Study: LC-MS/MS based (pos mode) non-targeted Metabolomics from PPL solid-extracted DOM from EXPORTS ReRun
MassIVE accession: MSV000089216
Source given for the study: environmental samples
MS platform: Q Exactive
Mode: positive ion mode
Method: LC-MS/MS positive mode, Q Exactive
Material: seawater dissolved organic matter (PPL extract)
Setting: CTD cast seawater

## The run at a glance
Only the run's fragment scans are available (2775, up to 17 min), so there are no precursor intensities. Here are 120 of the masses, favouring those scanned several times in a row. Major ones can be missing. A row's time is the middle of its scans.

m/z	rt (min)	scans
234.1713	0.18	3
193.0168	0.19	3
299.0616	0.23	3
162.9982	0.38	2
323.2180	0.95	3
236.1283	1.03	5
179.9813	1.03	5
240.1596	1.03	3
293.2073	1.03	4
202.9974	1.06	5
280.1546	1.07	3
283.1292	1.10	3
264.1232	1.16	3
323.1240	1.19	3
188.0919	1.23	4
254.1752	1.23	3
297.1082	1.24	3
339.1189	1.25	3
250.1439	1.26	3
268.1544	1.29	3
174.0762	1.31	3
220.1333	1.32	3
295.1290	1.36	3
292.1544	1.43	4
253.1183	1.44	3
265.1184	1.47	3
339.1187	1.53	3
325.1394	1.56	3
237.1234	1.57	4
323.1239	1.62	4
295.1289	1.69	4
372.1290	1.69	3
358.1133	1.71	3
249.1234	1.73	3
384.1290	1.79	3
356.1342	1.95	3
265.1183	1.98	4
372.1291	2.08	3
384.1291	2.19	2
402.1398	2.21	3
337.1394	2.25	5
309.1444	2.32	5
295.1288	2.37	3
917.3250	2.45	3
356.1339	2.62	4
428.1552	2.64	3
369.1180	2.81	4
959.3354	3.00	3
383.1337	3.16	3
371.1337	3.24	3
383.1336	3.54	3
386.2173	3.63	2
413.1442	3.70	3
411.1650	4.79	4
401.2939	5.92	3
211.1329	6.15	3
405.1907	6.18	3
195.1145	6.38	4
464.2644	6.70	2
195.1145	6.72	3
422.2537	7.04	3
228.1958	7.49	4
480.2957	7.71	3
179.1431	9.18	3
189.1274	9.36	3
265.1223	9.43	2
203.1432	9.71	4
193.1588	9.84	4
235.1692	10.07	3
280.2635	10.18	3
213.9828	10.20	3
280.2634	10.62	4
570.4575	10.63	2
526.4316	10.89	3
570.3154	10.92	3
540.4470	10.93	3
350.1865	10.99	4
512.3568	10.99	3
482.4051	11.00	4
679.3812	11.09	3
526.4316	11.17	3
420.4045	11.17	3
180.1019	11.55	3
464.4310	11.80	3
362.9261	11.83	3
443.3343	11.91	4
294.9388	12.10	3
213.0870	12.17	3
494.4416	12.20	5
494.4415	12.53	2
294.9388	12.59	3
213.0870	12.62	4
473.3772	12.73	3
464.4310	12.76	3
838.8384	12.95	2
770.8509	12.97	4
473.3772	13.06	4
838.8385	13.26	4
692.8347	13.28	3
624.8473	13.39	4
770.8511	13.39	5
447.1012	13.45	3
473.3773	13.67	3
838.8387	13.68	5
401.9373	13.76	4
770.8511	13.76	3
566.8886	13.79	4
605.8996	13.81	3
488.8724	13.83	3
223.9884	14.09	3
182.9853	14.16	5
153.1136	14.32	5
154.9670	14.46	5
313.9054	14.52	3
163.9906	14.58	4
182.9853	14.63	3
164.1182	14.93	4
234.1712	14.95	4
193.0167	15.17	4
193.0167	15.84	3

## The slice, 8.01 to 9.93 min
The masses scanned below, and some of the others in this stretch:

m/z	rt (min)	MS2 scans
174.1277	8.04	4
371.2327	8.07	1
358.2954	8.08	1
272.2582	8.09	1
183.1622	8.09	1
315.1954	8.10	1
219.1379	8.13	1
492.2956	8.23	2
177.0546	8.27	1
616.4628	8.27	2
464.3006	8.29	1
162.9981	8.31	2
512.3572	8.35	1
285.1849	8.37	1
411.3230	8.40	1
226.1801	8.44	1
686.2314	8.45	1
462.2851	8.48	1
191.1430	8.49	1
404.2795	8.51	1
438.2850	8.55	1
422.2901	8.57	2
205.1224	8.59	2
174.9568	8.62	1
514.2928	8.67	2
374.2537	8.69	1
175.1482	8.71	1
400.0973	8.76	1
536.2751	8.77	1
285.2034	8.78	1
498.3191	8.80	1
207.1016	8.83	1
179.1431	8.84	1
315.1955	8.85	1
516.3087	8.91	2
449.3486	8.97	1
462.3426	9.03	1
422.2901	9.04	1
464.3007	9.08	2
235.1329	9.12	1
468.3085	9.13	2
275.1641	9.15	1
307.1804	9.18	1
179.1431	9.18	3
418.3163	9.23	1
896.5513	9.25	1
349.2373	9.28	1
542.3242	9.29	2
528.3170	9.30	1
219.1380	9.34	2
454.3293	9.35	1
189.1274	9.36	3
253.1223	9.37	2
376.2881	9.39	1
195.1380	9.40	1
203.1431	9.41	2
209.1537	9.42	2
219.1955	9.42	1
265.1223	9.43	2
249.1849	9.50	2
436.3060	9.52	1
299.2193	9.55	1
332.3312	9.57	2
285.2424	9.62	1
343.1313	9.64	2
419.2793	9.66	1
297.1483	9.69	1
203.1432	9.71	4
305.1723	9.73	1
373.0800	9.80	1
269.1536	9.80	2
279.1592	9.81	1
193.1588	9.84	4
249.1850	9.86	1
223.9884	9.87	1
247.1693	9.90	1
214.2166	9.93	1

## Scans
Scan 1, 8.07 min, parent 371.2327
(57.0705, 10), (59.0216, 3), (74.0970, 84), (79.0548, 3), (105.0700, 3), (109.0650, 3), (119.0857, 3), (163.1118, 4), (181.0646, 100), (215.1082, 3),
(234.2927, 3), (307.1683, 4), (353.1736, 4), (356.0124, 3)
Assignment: Ion formula probably C22H31N2O3+. Confidence 0.76.
Peaks:
- 181.0646 = C13H9O+ loss of C9H22N2O2
- 74.0970 = C4H12N+
- 57.0705 = C4H9+

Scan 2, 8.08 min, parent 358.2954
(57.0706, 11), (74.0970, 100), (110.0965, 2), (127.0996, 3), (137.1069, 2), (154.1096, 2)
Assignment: Ion formula probably C20H40NO4+. Confidence 0.69.
Peaks:
- 74.0970 = C4H12N+
- 57.0706 = C4H9+

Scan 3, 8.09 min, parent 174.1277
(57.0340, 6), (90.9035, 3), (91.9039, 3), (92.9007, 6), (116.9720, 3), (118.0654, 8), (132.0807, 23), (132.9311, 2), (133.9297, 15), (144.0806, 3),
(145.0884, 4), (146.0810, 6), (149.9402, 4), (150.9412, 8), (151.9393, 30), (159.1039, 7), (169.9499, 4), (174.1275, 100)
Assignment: Composition C12H16N+; not identified further.

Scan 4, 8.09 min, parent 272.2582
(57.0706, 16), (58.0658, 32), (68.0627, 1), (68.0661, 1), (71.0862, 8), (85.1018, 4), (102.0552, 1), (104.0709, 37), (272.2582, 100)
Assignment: Likely 2-(Dodecyldimethylammonio)acetate, CCCCCCCCCCCC[N+](C)(C)CC(=O)[O-] or a close isomer (C16H33NO2, [M+H]+). Confidence 0.82. Class: Carboxylic acids and derivatives.
Peaks:
- 272.2582 = precursor
- 104.0709 = C4H10NO2+ loss of C12H24
- 85.1018 = C6H13+ loss of C10H21NO2
- 71.0862 = C5H11+
- 58.0658 = C3H8N+
- 57.0706 = C4H9+

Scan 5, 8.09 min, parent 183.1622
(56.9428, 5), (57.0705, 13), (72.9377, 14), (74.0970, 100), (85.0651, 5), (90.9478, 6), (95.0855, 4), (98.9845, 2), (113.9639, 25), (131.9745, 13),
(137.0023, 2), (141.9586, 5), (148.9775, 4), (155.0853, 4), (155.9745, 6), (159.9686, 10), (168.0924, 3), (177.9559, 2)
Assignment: Small ions: 74.0970 C4H12N+.

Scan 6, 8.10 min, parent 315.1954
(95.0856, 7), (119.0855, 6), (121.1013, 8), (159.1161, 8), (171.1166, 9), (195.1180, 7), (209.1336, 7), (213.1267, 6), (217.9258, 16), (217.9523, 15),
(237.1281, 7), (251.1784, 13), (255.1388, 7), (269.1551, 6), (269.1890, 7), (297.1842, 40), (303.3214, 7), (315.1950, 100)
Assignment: Composition C20H27O3+; not identified further. A better scan would help confirm this.

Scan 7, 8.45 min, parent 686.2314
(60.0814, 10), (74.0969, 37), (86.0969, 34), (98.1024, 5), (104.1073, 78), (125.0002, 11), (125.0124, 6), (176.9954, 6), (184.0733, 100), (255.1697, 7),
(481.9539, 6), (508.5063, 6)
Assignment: Small ions: 104.1073 C5H14NO+, 86.0969 C5H12N+, 74.0969 C4H12N+, 60.0814 C3H10N+. Often a marker: 104.1073 (choline); isomers are possible.

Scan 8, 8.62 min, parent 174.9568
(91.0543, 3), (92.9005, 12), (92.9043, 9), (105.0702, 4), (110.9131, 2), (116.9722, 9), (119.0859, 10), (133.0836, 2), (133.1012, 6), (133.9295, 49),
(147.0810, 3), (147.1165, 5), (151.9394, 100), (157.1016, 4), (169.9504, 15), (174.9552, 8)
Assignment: Likely inorganic or metal-containing ion. Confidence 0.80.

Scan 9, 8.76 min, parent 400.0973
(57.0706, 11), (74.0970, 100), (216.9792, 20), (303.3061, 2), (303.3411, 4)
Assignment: Small ions: 74.0970 C4H12N+. Candidate ion formulas, none certain: C16H19FN3O6S+, score 0.10.

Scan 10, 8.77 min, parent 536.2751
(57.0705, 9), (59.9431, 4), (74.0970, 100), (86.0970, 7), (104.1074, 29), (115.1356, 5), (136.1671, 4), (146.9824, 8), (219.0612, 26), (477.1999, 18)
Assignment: A weak lead: LPC 18:5, C26H44NO7P, [M+Na]+. Another ion of the same compound would help confirm this. Confidence 0.60.
Peaks:
- 146.9824 = C2H5NaO4P+
- 104.1074 = C5H14NO+
- 86.0970 = C5H12N+
- 74.0970 = C4H12N+
- 57.0705 = C4H9+

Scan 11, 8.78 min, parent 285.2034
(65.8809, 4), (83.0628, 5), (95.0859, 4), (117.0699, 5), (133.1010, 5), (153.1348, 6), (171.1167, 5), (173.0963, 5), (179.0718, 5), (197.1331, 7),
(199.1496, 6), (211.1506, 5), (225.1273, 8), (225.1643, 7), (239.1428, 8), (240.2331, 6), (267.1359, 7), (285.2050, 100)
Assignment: Composition C14H30NaO4+; not identified further. Another ion of the same compound would help confirm this.

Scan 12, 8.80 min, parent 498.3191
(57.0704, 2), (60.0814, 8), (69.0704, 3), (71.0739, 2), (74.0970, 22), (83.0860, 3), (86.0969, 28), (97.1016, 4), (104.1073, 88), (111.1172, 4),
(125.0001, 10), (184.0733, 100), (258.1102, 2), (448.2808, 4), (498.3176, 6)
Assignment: A weak lead: LPC 15:0;O, C23H48NO8P, [M+H]+. Confidence 0.87.
Peaks:
- 498.3176 = precursor
- 184.0733 = C5H15NO4P+
- 125.0001 = C2H6O4P+
- 111.1172 = C8H15+
- 104.1073 = C5H14NO+
- 86.0969 = C5H12N+
- 74.0970 = C4H12N+
- 60.0814 = C3H10N+

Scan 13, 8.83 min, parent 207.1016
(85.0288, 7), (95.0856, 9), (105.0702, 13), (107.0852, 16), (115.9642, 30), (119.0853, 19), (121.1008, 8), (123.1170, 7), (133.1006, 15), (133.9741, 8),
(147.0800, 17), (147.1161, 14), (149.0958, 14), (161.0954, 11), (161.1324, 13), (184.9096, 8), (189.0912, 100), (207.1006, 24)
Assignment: C12H15O3+; most likely C12H14O3 as [M+H]+. No structure assigned. Confidence 0.83.
Peaks:
- 207.1006 = precursor
- 189.0912 = C12H13O2+ loss of H2O
- 149.0958 = C10H13O+ loss of C2H2O2
- 147.0800 = C10H11O+ loss of C2H4O2
- 133.1006 = C10H13+ loss of C2H2O3
- 123.1170 = C9H15+ loss of C3O3
- 121.1008 = C9H13+ loss of C3H2O3
- 119.0853 = C9H11+ loss of C3H4O3
- 107.0852 = C8H11+ loss of C4H4O3
- 105.0702 = C8H9+ loss of C4H6O3
- 95.0856 = C7H11+ loss of C5H4O3
- 85.0288 = C4H5O2+ loss of C8H10O

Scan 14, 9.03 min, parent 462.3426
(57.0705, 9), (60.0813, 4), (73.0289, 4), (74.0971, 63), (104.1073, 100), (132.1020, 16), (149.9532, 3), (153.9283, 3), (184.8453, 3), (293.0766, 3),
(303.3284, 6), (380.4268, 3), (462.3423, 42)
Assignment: [M+H]+ of C24H47NO7; a weak lead is LDGCC 14:0, CCCCCCCCCCCCCC(=O)OCC(O)COC(OCC[N+](C)(C)C)C(=O)[O-] or something close to it. Confidence 0.50.
Candidates for C24H47NO7 [M+H]+, with the chance of each:
- LDGCC 14:0, CCCCCCCCCCCCCC(=O)OCC(O)COC(OCC[N+](C)(C)C)C(=O)[O-] (25%)
- not listed (75%)
Peaks:
- 462.3423 = precursor
- 132.1020 = C6H14NO2+
- 104.1073 = C5H14NO+
- 74.0971 = C4H12N+
- 57.0705 = C4H9+

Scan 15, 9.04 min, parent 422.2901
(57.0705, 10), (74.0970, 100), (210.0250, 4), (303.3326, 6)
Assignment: Ion formula probably C24H40NO5+. A better scan would help confirm this. Confidence 0.85.
Peaks:
- 74.0970 = C4H12N+
- 57.0705 = C4H9+

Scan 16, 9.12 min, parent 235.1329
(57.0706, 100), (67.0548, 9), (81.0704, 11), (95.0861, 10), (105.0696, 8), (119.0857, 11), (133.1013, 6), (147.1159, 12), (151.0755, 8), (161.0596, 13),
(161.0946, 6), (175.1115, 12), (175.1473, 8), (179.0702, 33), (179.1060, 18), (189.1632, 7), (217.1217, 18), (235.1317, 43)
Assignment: C14H19O3+; most likely C14H18O3 as [M+H]+. No structure assigned. Confidence 0.85.
Peaks:
- 235.1317 = precursor
- 179.0702 = C10H11O3+ loss of C4H8
- 175.1115 = C12H15O+ loss of C2H4O2
- 161.0596 = C10H9O2+ loss of C4H10O
- 151.0755 = C9H11O2+ loss of C5H8O
- 133.1013 = C10H13+ loss of C4H6O3
- 119.0857 = C9H11+ loss of C5H8O3
- 105.0696 = C8H9+ loss of C6H10O3
- 95.0861 = C7H11+ loss of C7H8O3
- 81.0704 = C6H9+ loss of C8H10O3
- 67.0548 = C5H7+ loss of C9H12O3
- 57.0706 = C4H9+ loss of C10H10O3

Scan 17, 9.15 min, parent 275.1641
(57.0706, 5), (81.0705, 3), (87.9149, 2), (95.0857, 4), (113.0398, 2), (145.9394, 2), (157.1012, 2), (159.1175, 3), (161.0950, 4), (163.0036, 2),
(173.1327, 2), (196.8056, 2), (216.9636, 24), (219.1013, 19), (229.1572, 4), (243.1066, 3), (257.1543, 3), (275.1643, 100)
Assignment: Ion formula probably C17H23O3+. Confidence 0.73.
Peaks:
- 275.1643 = precursor
- 257.1543 = C17H21O2+ loss of H2O
- 219.1013 = C13H15O3+ loss of C4H8
- 173.1327 = C13H17+ loss of C4H6O3
- 159.1175 = C12H15+ loss of C5H8O3
- 157.1012 = C12H13+ loss of C5H10O3
- 113.0398 = C9H5+ loss of C8H18O3
- 95.0857 = C7H11+ loss of C10H12O3
- 81.0705 = C6H9+ loss of C11H14O3
- 57.0706 = C4H9+

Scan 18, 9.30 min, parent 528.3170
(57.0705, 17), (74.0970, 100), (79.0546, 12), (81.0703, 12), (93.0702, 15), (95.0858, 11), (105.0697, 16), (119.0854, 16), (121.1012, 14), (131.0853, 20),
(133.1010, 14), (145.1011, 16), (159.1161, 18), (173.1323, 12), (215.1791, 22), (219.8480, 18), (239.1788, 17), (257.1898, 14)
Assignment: Small ions: 145.1011 C11H13+, 121.1012 C9H13+, 119.0854 C9H11+, 105.0697 C8H9+, 95.0858 C7H11+, 93.0702 C7H9+, 81.0703 C6H9+, 79.0546 C6H7+, 74.0970 C4H12N+.

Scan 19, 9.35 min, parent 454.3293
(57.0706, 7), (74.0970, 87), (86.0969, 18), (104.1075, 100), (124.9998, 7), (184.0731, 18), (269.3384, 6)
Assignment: A weak lead: LPC O-14:0, C22H48NO6P, [M+H]+. Confidence 0.60.
Peaks:
- 184.0731 = C5H15NO4P+
- 124.9998 = C2H6O4P+
- 104.1075 = C5H14NO+
- 86.0969 = C5H12N+
- 74.0970 = C4H12N+
- 57.0706 = C4H9+

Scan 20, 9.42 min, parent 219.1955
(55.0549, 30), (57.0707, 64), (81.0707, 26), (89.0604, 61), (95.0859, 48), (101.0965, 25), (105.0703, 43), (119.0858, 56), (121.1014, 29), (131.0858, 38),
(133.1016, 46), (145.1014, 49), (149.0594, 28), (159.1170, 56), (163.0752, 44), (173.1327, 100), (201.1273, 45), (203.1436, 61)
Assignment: Composition C12H27O3+; not identified further.

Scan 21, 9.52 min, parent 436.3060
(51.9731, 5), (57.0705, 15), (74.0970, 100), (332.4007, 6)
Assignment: Ion formula probably C25H42NO5+. Confidence 0.52.
Peaks:
- 74.0970 = C4H12N+
- 57.0705 = C4H9+

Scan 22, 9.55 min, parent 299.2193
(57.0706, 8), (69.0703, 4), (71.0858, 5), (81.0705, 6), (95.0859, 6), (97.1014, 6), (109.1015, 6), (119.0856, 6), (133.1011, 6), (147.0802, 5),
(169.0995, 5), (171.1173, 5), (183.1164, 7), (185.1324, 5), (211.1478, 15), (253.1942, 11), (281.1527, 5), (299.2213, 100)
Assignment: Composition C15H32NaO4+; not identified further. Another ion of the same compound would help confirm this.

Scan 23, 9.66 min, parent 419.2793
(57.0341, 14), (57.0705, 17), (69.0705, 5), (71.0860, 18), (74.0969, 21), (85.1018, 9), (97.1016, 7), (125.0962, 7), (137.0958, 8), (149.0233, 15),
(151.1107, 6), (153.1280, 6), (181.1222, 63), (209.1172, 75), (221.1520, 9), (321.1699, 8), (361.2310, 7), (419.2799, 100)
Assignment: Likely smenopyrone, CCc1oc(C(C)C(O)C(C)C2=C(C)C(=O)C(C)C(C(C)CC)O2)c(C)c(=O)c1C or a close isomer (C25H38O5, [M+H]+). Confidence 0.82.
Candidates for C25H38O5 [M+H]+, with the chance of each:
- smenopyrone, CCc1oc(C(C)C(O)C(C)C2=C(C)C(=O)C(C)C(C(C)CC)O2)c(C)c(=O)c1C (46%)
- not listed (54%)
Peaks:
- 419.2799 = precursor
- 321.1699 = C18H25O5+ loss of C7H14
- 209.1172 = C12H17O3+
- 181.1222 = C11H17O2+
- 153.1280 = C10H17O+
- 149.0233 = C8H5O3+
- 137.0958 = C9H13O+
- 125.0962 = C8H13O+
- 97.1016 = C7H13+
- 85.1018 = C6H13+
- 71.0860 = C5H11+
- 69.0705 = C5H9+
- 57.0705 = C4H9+
- 57.0341 = C3H5O+

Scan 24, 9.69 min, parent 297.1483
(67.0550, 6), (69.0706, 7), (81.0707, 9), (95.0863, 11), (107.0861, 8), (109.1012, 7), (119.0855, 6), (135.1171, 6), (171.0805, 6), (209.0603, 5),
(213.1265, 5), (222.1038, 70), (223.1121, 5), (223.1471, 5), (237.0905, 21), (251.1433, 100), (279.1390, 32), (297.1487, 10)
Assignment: C19H21O3+; most likely C19H20O3 as [M+H]+. No structure assigned. Confidence 0.72.
Candidates for C19H20O3 [M+H]+, with the chance of each:
- Cryptotanshinone, CC1COC2=C1C(=O)C(=O)c1c2ccc2c1CCCC2(C)C (23%)
- not listed (77%)
Peaks:
- 297.1487 = precursor
- 279.1390 = C19H19O2+ loss of H2O
- 251.1433 = C18H19O+ loss of CH2O2
- 223.1121 = C16H15O+ loss of C3H6O2
- 222.1038 = C16H14O+•
- 209.0603 = C14H9O2+ loss of C5H12O
- 171.0805 = C12H11O+ loss of C7H10O2
- 135.1171 = C10H15+ loss of C9H6O3
- 119.0855 = C9H11+ loss of C10H10O3
- 109.1012 = C8H13+ loss of C11H8O3
- 107.0861 = C8H11+ loss of C11H10O3
- 95.0863 = C7H11+
- 81.0707 = C6H9+
- 69.0706 = C5H9+
- 67.0550 = C5H7+

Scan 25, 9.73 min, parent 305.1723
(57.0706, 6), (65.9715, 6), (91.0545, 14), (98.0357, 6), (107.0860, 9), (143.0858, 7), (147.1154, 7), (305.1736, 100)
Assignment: C16H26NaO4+; most likely C16H26O4 as [M+Na]+. No structure assigned. A better scan would help confirm this. Confidence 0.77.
Peaks:
- 305.1736 = precursor
- 143.0858 = C11H11+
- 107.0860 = C8H11+ loss of C8H15NaO4
- 91.0545 = C7H7+
- 57.0706 = C4H9+

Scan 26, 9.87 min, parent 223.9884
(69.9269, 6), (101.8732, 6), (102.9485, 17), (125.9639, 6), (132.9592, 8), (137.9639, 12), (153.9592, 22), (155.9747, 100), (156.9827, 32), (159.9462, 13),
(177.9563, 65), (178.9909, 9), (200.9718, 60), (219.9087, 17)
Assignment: Likely inorganic or metal-containing ion. Confidence 0.80.

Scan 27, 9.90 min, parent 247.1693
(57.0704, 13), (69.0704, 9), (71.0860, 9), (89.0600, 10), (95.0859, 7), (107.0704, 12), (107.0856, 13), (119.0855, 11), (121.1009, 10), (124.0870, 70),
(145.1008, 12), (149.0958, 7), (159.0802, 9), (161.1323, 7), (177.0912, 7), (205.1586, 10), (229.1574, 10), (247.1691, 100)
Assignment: Composition C16H23O2+; not identified further. Confidence 0.99.
Peaks:
- 247.1691 = precursor
- 205.1586 = C14H21O+ loss of C2H2O
- 177.0912 = C11H13O2+ loss of C5H10
- 161.1323 = C12H17+ loss of C4H6O2
- 159.0802 = C11H11O+ loss of C5H12O
- 149.0958 = C10H13O+ loss of C6H10O
- 145.1008 = C11H13+ loss of C5H10O2
- 121.1009 = C9H13+ loss of C7H10O2
- 119.0855 = C9H11+ loss of C7H12O2
- 107.0856 = C8H11+ loss of C8H12O2
- 95.0859 = C7H11+ loss of C9H12O2
- 71.0860 = C5H11+ loss of C11H12O2
- 69.0704 = C5H9+ loss of C11H14O2
- 57.0704 = C4H9+ loss of C12H14O2

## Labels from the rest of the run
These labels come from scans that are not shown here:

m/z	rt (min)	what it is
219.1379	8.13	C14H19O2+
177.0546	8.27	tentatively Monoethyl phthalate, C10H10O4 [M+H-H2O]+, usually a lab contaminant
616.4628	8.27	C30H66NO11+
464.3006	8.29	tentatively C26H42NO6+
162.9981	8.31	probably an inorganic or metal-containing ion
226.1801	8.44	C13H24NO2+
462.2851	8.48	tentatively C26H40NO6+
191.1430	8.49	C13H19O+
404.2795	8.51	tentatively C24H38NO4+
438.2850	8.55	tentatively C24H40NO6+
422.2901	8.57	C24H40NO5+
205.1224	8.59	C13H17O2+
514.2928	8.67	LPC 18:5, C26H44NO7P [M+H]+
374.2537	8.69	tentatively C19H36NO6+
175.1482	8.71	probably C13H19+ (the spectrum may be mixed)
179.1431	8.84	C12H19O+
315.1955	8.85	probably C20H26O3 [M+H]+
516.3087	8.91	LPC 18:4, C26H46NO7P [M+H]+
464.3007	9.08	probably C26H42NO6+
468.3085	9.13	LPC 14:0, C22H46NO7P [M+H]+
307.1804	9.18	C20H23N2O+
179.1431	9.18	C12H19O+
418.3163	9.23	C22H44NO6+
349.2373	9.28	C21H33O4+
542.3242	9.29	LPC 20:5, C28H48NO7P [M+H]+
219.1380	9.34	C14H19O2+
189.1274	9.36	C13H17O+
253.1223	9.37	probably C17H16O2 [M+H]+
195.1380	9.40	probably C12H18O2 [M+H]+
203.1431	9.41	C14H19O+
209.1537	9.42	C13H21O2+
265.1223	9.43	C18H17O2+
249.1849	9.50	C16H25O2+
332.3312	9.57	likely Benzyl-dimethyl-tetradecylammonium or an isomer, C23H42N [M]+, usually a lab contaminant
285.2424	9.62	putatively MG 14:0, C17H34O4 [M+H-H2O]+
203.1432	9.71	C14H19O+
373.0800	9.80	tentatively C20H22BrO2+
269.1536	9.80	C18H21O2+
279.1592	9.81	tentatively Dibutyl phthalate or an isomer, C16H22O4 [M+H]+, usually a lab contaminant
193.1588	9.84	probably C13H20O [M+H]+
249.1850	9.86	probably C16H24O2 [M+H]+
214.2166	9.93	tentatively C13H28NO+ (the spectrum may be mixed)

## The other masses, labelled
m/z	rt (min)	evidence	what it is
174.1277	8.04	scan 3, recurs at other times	probably C12H16N+ (perhaps background, or a peak's tail)
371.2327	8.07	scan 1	tentatively C22H31N2O3+
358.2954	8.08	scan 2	tentatively C20H40NO4+
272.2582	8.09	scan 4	likely 2-(Dodecyldimethylammonio)acetate or an isomer, C16H33NO2 [M+H]+, usually a lab contaminant
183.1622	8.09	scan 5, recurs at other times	no label (perhaps background, or a peak's tail)
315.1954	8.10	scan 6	probably C20H27O3+
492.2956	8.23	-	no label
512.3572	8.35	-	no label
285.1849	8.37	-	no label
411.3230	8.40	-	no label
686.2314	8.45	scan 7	no label
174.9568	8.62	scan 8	probably an inorganic or metal-containing ion
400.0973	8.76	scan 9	no label
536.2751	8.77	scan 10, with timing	tentatively LPC 18:5, C26H44NO7P [M+Na]+, though it may just be [M+K]+ of the molecule that gives 498.3191 (tentatively LPC 15:0;O)
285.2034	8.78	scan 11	probably C14H30NaO4+
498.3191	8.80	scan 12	tentatively LPC 15:0;O, C23H48NO8P [M+H]+
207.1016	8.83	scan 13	probably C12H14O3 [M+H]+
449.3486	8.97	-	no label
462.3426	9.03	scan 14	tentatively LDGCC 14:0 or an isomer, C24H47NO7 [M+H]+
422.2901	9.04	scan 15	tentatively C24H40NO5+
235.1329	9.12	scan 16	probably C14H18O3 [M+H]+
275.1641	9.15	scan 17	tentatively C17H23O3+
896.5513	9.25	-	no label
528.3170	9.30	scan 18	no label
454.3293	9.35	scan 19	tentatively LPC O-14:0, C22H48NO6P [M+H]+
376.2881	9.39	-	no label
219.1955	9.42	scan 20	probably C12H27O3+
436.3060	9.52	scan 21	tentatively C25H42NO5+
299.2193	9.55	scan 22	probably C15H32NaO4+
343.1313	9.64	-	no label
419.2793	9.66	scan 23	likely smenopyrone or an isomer, C25H38O5 [M+H]+
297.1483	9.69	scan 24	probably C19H20O3 [M+H]+
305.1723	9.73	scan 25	probably C16H26O4 [M+Na]+
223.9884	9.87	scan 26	probably an inorganic or metal-containing ion
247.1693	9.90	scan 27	C16H23O2+